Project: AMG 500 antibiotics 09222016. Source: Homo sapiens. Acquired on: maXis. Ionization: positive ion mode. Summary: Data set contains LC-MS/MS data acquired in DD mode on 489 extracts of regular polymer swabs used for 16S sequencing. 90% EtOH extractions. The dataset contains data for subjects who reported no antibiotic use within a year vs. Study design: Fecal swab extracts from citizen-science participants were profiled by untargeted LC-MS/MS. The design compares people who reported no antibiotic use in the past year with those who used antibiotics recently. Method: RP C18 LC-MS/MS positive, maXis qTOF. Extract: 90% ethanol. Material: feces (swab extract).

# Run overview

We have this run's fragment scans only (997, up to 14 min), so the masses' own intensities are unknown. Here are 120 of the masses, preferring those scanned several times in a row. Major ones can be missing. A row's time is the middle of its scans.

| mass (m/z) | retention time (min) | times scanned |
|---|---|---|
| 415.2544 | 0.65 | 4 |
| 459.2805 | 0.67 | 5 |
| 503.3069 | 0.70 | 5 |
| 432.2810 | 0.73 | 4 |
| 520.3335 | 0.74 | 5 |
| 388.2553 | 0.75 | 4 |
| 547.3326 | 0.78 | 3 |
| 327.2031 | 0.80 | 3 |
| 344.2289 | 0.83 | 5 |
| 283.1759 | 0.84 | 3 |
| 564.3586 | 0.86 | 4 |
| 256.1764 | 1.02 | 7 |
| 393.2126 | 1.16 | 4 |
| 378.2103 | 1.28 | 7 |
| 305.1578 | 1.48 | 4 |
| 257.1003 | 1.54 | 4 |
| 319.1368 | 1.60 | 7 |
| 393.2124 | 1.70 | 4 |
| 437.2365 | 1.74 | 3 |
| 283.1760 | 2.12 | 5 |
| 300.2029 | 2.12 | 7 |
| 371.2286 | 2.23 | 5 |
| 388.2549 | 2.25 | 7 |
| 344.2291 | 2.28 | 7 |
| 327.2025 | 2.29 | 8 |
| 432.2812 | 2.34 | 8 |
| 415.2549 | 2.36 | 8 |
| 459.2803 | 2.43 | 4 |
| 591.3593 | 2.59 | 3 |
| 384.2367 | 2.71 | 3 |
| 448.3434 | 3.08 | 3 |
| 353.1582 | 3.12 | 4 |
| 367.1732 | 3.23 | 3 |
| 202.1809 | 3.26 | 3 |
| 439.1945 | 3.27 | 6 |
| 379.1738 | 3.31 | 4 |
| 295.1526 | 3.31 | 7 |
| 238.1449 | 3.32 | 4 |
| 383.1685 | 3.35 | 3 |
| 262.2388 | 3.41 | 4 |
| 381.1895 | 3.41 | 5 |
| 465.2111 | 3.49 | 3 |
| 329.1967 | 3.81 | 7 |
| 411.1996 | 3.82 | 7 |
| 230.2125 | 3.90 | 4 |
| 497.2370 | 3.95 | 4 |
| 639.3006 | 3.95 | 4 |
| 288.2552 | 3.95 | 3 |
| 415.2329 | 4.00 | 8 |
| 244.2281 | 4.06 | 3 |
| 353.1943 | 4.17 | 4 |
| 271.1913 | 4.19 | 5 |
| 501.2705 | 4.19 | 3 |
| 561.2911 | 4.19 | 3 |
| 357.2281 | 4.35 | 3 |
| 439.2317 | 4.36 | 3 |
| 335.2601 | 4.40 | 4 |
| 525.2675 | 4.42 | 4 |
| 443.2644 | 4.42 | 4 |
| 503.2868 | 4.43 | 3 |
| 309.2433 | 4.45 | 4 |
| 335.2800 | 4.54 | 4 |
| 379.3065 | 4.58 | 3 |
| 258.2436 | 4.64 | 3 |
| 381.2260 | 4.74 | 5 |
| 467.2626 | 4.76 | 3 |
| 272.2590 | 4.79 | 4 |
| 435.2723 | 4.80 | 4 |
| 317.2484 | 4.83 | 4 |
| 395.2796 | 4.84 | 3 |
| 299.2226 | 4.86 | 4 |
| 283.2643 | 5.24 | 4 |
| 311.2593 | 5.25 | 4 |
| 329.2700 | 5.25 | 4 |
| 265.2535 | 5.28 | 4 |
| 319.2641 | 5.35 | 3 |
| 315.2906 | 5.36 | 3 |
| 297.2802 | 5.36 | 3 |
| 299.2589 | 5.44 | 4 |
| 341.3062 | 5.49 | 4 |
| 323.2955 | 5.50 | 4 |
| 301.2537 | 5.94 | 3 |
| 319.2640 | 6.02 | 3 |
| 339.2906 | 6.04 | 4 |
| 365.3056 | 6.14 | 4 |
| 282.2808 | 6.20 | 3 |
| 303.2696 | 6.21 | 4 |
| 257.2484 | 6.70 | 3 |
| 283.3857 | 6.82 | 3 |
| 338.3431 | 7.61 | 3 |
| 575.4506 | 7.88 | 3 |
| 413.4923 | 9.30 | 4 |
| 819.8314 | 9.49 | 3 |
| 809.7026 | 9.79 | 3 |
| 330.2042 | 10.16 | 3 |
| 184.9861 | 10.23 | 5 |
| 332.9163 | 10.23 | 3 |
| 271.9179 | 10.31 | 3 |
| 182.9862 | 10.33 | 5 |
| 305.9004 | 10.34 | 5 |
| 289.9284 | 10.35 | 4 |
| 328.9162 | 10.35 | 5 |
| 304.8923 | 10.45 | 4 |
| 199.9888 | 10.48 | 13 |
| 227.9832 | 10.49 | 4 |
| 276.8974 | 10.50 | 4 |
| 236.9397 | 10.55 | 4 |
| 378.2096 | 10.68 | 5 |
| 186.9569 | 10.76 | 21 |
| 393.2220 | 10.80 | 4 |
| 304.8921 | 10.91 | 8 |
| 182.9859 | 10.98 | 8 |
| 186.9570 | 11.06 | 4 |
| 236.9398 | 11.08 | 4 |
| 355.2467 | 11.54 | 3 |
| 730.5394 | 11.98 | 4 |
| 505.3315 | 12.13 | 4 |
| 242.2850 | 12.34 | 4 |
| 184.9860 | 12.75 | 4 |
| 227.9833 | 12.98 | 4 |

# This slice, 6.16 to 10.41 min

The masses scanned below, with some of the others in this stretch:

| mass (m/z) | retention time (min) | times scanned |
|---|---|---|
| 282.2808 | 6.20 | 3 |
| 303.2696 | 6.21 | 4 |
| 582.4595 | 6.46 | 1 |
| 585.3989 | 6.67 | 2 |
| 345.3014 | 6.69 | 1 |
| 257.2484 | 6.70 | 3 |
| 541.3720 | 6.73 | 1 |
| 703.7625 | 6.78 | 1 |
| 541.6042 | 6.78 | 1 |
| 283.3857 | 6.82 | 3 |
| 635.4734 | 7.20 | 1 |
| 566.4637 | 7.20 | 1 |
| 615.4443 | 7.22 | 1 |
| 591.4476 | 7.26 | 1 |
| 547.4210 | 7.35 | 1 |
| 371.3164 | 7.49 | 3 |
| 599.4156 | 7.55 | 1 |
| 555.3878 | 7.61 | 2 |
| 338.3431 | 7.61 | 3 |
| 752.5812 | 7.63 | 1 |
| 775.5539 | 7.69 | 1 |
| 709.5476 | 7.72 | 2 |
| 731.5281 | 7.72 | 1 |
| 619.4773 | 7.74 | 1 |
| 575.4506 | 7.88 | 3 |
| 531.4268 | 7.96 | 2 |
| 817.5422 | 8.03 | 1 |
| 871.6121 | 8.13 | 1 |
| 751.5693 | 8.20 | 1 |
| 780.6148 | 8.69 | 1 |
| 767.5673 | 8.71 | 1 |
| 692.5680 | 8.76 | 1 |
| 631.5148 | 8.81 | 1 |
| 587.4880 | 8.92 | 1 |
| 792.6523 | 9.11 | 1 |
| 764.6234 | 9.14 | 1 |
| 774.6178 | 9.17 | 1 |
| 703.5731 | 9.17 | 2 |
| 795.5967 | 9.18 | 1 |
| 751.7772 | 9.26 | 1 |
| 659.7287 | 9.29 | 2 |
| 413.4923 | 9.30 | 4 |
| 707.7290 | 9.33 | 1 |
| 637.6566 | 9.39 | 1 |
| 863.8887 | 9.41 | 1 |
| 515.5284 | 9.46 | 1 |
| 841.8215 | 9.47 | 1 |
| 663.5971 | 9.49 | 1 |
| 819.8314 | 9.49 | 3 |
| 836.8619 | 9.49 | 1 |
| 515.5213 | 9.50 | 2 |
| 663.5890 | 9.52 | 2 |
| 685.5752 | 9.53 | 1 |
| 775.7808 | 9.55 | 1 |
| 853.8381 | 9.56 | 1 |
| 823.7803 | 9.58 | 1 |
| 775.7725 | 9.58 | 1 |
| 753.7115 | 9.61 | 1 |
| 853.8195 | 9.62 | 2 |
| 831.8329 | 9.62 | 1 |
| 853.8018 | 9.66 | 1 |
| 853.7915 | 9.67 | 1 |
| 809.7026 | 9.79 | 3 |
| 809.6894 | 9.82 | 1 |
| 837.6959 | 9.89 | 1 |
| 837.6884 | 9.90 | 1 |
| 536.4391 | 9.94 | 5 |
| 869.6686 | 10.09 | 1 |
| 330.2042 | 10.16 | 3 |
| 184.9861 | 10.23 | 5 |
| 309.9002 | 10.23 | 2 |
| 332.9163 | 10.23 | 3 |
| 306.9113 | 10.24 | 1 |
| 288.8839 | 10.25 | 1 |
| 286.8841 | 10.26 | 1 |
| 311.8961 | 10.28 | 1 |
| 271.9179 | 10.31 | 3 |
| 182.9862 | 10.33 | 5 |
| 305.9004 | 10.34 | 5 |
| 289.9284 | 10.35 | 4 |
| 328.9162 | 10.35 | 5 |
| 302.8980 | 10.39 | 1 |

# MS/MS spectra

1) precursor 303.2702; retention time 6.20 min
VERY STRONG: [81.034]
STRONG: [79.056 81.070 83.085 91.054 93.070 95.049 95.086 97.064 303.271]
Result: Fragment formulas: 95.086 C7H11+, 81.034 C5H5O+. Ion formula C21H35O+; adduct and structure open. Estimated probability 1.00.
Ranked candidates for C21H34O [M+H]+: 2-[(8Z,11Z)-heptadeca-8,11-dienyl]furan, CCCCCC=CCC=CCCCCCCCc1ccco1 0.11; none of these 0.89

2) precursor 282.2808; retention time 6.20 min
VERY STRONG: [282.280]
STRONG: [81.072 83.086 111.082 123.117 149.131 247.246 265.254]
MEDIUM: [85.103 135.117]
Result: Neutral losses: NH3 to 265.254. Fragment formulas: 265.254 C18H33O+, 123.117 C9H15+, 83.086 C6H11+. A weak lead: FA 18:1 amide, C18H35NO, [M+H]+.

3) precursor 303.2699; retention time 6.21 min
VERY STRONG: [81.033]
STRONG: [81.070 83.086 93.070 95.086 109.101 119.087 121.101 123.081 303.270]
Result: Fragments: 121.101 C9H13+, 95.086 C7H11+, 81.070 C6H9+, 81.033 C5H5O+. Ion formula C21H35O+; adduct and structure open. Estimated probability 1.00.
Ranked candidates for C21H34O [M+H]+: 2-[(8Z,11Z)-heptadeca-8,11-dienyl]furan, CCCCCC=CCC=CCCCCCCCc1ccco1 0.11; none of these 0.89

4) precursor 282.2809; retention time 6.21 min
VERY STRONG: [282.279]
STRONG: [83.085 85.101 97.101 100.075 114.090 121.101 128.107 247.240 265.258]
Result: Peaks explained: 114.090 C6H12NO+, 97.101 C7H13+, 83.085 C6H11+. Ion formula C18H36NO+; adduct and structure open.

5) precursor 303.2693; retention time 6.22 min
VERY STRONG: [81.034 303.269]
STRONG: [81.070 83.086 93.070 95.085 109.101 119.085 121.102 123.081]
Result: Assigned ions: 95.085 C7H11+, 83.086 C6H11+, 81.034 C5H5O+. Ion formula C21H35O+; adduct and structure open. Estimated probability 1.00.
Ranked candidates for C21H34O [M+H]+: 2-[(8Z,11Z)-heptadeca-8,11-dienyl]furan, CCCCCC=CCC=CCCCCCCCc1ccco1 0.11; none of these 0.89

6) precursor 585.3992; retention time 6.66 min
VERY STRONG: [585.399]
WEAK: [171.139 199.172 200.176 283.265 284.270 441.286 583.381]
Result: Ion C30H58NaO9+, likely [M+Na]+ of C30H58O9; structure open. Estimated probability 0.74.
Ranked candidates for C30H58O9 [M+Na]+: CCCCCCCCCC(=O)OCCOCCOCCOCCOCCOCCOC(=O)CCCCCCC 0.38; CCCCCCCCCC(=O)OCCOCCOCCOCCOCCOCCOC(=O)C(CC)CCCC 0.18; CCCCCCCCCC(=O)OCC(CO)(COCC(CO)(CO)CO)COC(=O)CCCCCCCCC 0.06; none of these 0.38

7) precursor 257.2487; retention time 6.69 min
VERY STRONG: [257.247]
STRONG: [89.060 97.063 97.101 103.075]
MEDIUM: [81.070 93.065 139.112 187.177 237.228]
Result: Fragment formulas: 139.112 C9H15O+, 103.075 C5H11O2+, 97.101 C7H13+, 81.070 C6H9+. Ion C16H33O2+, likely [M+H]+ of C16H32O2; structure open.

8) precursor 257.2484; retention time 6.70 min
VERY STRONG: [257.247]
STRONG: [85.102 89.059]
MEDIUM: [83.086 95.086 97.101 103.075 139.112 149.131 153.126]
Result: Assigned product ions: 97.101 C7H13+, 85.102 C6H13+. Ion formula C16H33O2+; adduct and structure open. Estimated probability 0.99. Likely class: Fatty Acyls.
Ranked candidates for C16H32O2 [M+H]+: Methyl pentadecanoate, CCCCCCCCCCCCCCC(=O)OC 0.25; Palmitic acid, CCCCCCCCCCCCCCCC(=O)O 0.06; 10,13-dimethyltetradecanoic acid, CC(C)CCC(C)CCCCCCCCC(=O)O 0.04; none of these 0.65

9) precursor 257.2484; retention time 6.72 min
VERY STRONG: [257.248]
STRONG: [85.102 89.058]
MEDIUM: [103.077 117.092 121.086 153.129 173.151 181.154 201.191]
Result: Assigned product ions: 117.092 C6H13O2+, 85.102 C6H13+. Ion C16H33O2+, likely [M+H]+ of C16H32O2; structure open.

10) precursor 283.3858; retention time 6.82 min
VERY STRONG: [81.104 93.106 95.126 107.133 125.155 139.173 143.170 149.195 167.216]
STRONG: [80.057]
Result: Formula: undetermined. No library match.

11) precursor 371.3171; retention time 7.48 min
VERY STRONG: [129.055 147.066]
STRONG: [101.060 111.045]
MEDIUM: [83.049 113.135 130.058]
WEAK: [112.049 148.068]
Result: Assigned ions: 147.066 C6H11O4+, 129.055 C6H9O3+, 111.045 C6H7O2+, 101.060 C5H9O2+. C22H42O4, [M+H]+: Di(2-ethylhexyl) adipate or an isomer (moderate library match). CCCCC(CC)COC(=O)CCCCC(=O)OCC(CC)CCCC. (Lipids and lipid-like molecules / Fatty Acyls)

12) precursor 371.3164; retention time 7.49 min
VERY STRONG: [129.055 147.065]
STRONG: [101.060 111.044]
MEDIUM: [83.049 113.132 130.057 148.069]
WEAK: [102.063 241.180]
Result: Fragment formulas: 241.180 C14H25O3+, 147.065 C6H11O4+, 129.055 C6H9O3+, 111.044 C6H7O2+, 101.060 C5H9O2+, 83.049 C5H7O+. [M+H]+ of C22H42O4. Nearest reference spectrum Di(2-ethylhexyl) adipate, CCCCC(CC)COC(=O)CCCCC(=O)OCC(CC)CCCC; the fit is partial, so an isomer is as likely. Class: Lipids and lipid-like molecules > Fatty Acyls.

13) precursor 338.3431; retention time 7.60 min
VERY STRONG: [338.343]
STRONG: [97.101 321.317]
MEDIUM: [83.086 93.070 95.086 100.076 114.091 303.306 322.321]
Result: Neutral losses: NH3 to 321.317, H2O + NH3 to 303.306. Fragments: 321.317 C22H41O+, 97.101 C7H13+. Ion C22H44NO+, likely [M+H]+ of C22H43NO; structure open. Estimated probability 0.96. Likely class: Fatty Acyls.

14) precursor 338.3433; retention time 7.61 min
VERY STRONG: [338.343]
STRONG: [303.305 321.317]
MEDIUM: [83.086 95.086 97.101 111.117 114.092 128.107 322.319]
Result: The precursor loses H3N (ammonia) to 321.317. Lipid FA 22:1 amide (C22H43NO, [M+H]+), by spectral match. Compound class: fatty acid amide.

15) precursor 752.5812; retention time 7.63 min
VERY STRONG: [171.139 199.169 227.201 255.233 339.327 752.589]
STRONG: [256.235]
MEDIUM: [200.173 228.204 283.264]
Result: Low-mass fragments fit 171.139 C10H19O2+. Tentative formulas, best first: C47H78NO6+ 0.42. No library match.

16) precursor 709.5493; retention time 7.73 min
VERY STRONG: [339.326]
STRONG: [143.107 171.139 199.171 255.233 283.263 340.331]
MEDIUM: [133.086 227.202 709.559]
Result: Low-mass fragments fit 171.139 C10H19O2+, 143.107 C8H15O2+. Formula: undetermined. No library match.

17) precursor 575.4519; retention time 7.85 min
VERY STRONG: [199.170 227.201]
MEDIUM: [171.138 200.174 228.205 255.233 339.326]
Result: Fragment formulas: 339.326 C22H43O2+, 255.233 C16H31O2+, 227.201 C14H27O2+, 199.170 C12H23O2+, 171.138 C10H19O2+. Likely CCCCCCCCCCCC(=O)OCCOCCOCCOCCOCCOC(=O)CCCCCCCCC or a close isomer (C32H62O8, [M+H]+). Estimated probability 0.71. Likely class: Glycerolipids.

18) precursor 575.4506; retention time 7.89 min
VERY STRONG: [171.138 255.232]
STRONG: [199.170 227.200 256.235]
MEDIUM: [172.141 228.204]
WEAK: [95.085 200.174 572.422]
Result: Peaks explained: 255.232 C16H31O2+, 171.138 C10H19O2+. Tentative composition C32H63O8+. Estimated probability 0.64.
Ranked candidates for C32H62O8 [M+H]+: CCCCCCCCCCCCCC(=O)OCCOCCOCCOCCOCCOC(=O)CCCCCCC (in silico) 0.16; none of these 0.84

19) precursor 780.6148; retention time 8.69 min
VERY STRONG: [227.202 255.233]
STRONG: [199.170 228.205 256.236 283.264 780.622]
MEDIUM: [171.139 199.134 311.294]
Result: Fragment formulas: 283.264 C18H35O2+, 255.233 C16H31O2+, 227.202 C14H27O2+, 199.170 C12H23O2+. Ion C42H86NO11+, likely [M+NH4]+ of C42H82O11; structure open. Estimated probability 0.93. Likely class: Glycerolipids.
Ranked candidates for C42H82O11 [M+NH4]+: CCCCCCCCCCCCCC(=O)OCCOCCOCCOCCOCCOCCOCCOCCOC(=O)CCCCCCCCCCC (in silico) 0.21; none of these 0.79

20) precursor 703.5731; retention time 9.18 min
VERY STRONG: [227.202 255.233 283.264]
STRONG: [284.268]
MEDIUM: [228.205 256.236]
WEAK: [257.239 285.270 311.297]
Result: Assigned ions: 283.264 C18H35O2+, 227.202 C14H27O2+. Likely CCCCCCCCCCCCCCCC(=O)OCCOCCOCCOCCOCCOCCOC(=O)CCCCCCCCCCC or a close isomer (C40H78O9, [M+H]+). Estimated probability 0.72.

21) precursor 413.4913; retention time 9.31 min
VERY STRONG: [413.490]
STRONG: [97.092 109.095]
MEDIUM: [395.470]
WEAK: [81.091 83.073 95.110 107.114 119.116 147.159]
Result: Formula: undetermined. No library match.

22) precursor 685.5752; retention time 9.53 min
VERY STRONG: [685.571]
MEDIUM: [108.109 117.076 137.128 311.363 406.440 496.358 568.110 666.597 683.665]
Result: Tentative composition C42H78NaO5+. This ion alone may not settle the call.

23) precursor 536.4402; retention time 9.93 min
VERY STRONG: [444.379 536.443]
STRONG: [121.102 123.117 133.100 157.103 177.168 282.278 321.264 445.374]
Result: Low-mass fragments fit 133.100 C10H13+, 123.117 C9H15+, 121.102 C9H13+. Formula: undetermined. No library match.

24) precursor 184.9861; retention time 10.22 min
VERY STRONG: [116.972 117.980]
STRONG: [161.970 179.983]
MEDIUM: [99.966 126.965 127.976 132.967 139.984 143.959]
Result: Likely inorganic or metal-containing ion. Estimated probability 0.80.

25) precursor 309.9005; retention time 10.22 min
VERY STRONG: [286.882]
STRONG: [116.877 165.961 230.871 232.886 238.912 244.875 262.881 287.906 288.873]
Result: Formula: undetermined. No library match.

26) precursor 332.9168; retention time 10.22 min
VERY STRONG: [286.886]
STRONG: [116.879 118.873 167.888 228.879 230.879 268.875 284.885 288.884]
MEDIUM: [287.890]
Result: Likely inorganic or metal-containing ion. Estimated probability 0.80.

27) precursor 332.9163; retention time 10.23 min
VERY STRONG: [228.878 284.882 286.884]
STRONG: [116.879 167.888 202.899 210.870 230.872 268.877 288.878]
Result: Likely inorganic or metal-containing ion. Estimated probability 0.80.

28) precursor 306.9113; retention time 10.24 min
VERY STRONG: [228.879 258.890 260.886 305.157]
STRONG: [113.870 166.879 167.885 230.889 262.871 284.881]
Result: Tentative composition C8H7Cl4O4+. This scan alone may not settle the call. Some main peaks are unassigned, so the spectrum may be mixed.

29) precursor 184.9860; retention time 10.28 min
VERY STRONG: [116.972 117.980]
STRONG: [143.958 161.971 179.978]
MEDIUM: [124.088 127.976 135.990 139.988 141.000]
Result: Likely inorganic or metal-containing ion. Estimated probability 0.80.

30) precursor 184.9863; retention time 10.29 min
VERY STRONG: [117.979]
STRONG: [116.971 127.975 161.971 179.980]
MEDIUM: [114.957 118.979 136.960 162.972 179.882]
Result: Likely inorganic or metal-containing ion. Estimated probability 0.80.

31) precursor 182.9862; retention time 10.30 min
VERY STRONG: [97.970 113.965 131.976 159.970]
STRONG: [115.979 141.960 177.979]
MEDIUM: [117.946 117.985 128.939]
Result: Likely inorganic or metal-containing ion. Estimated probability 0.80.

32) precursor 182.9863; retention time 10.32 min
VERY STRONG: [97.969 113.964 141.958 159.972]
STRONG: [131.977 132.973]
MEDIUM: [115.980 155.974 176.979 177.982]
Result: Likely inorganic or metal-containing ion. Estimated probability 0.80.

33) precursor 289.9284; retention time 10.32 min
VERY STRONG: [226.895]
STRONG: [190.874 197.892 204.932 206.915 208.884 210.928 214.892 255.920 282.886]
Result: Formula: undetermined. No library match.

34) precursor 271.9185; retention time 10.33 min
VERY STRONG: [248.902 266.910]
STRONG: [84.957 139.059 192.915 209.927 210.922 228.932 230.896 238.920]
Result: Formula: undetermined. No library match.

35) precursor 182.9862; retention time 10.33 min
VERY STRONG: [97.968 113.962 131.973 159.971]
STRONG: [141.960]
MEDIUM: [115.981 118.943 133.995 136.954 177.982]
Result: Likely inorganic or metal-containing ion. Estimated probability 0.80.

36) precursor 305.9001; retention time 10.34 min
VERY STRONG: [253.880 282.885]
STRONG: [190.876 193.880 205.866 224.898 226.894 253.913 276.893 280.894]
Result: Likely inorganic or metal-containing ion. This scan alone may not settle the call. Estimated probability 0.68.

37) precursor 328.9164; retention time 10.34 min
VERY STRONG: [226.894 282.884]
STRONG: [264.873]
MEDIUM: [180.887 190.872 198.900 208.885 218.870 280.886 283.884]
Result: Likely inorganic or metal-containing ion. Estimated probability 0.80.

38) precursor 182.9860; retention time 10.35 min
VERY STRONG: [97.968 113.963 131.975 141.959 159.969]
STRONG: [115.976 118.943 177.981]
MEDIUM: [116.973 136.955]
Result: Likely inorganic or metal-containing ion. Estimated probability 0.80.

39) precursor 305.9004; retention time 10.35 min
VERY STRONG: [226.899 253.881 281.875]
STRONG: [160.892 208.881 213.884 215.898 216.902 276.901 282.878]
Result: Likely inorganic or metal-containing ion. This scan alone may not settle the call. Estimated probability 0.61.

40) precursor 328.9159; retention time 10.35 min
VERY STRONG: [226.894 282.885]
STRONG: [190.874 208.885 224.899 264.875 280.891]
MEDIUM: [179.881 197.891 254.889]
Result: Likely inorganic or metal-containing ion. Estimated probability 0.80.

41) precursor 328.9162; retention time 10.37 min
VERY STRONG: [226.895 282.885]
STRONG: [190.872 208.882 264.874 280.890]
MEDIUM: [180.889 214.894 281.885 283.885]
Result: Likely inorganic or metal-containing ion. Estimated probability 0.80.

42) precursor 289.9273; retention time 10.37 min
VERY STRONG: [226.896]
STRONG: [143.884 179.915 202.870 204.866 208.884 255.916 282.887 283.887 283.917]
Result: Formula: undetermined. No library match.

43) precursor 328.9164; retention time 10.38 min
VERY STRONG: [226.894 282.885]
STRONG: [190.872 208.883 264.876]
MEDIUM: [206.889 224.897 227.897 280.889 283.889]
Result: Likely inorganic or metal-containing ion. Estimated probability 0.80.

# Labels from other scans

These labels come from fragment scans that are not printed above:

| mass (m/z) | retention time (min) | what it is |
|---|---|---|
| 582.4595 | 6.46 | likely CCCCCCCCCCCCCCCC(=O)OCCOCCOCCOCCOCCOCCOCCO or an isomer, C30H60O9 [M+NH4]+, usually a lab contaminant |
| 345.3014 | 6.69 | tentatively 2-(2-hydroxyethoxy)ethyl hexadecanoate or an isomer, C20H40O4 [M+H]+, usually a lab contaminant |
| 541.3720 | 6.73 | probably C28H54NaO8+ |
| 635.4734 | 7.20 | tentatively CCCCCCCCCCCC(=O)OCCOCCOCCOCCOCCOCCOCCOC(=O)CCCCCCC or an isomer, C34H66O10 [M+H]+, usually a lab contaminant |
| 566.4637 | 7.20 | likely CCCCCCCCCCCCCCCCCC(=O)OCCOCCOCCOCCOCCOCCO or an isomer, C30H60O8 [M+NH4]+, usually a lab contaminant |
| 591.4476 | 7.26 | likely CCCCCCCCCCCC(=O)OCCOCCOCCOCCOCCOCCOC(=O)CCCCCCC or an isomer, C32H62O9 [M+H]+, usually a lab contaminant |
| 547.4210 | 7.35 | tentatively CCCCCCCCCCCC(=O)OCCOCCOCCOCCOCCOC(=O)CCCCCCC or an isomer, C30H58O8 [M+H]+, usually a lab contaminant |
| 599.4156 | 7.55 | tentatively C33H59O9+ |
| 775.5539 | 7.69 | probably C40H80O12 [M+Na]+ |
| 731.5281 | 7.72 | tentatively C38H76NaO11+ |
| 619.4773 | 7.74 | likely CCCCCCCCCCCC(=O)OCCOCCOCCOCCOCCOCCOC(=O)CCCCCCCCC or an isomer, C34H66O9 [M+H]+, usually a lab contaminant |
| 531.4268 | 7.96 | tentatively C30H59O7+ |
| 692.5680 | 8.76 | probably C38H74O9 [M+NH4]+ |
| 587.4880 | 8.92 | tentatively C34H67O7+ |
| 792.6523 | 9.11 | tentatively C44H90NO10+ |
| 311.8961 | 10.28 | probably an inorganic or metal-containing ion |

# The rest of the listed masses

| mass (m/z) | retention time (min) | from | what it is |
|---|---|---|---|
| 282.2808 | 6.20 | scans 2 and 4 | tentatively FA 18:1 amide, C18H35NO [M+H]+, usually a lab contaminant |
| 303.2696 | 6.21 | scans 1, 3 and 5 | C21H35O+ |
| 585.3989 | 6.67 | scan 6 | probably C30H58O9 [M+Na]+ |
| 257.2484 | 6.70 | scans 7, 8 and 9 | probably C16H32O2 [M+H]+ |
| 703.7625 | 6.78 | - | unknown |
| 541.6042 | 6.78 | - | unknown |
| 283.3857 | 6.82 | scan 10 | unknown |
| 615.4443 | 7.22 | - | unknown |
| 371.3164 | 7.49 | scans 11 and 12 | tentatively Di(2-ethylhexyl) adipate or an isomer, C22H42O4 [M+H]+, usually a lab contaminant |
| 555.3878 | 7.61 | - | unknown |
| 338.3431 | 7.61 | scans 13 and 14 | putatively FA 22:1 amide, C22H43NO [M+H]+, usually a lab contaminant |
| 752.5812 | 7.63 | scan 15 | unknown |
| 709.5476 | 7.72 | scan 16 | unknown |
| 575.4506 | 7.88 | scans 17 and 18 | likely CCCCCCCCCCCC(=O)OCCOCCOCCOCCOCCOC(=O)CCCCCCCCC or an isomer, C32H62O8 [M+H]+, usually a lab contaminant |
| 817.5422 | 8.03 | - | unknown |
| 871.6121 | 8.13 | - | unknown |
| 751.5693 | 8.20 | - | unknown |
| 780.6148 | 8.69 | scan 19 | probably C42H82O11 [M+NH4]+ |
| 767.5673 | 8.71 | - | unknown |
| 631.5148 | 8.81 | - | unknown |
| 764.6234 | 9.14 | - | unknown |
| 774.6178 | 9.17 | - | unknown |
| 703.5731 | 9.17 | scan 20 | likely CCCCCCCCCCCCCCCC(=O)OCCOCCOCCOCCOCCOCCOC(=O)CCCCCCCCCCC or an isomer, C40H78O9 [M+H]+, usually a lab contaminant |
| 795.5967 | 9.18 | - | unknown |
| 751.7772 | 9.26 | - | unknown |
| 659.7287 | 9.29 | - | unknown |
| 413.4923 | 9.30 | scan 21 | unknown |
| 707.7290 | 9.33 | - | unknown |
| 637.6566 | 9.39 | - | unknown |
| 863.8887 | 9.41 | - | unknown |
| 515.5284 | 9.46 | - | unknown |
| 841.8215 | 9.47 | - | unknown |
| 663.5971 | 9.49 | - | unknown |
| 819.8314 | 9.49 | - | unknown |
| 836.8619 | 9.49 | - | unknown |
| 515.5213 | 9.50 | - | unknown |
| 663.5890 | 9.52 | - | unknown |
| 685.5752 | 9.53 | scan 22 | tentatively C42H78NaO5+ |
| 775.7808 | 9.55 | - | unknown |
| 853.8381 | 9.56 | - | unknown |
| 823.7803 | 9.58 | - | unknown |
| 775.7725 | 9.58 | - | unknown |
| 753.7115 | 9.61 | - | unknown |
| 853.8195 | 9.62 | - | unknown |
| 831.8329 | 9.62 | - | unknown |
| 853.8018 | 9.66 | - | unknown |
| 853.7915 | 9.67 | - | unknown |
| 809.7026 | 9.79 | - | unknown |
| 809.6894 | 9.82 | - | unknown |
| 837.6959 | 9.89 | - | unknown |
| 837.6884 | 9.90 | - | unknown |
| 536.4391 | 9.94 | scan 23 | unknown |
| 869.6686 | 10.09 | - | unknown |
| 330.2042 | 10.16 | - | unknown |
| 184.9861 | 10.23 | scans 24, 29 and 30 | probably an inorganic or metal-containing ion |
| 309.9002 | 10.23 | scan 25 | unknown |
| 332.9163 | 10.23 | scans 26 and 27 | probably an inorganic or metal-containing ion |
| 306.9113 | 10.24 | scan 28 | tentatively C8H7Cl4O4+ (the spectrum may be mixed) |
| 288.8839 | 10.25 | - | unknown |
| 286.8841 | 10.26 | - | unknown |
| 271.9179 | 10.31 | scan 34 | unknown |
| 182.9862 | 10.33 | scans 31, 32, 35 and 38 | probably an inorganic or metal-containing ion |
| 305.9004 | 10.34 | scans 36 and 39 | probably an inorganic or metal-containing ion |
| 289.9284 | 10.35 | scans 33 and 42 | unknown |
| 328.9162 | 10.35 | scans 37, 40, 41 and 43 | probably an inorganic or metal-containing ion |
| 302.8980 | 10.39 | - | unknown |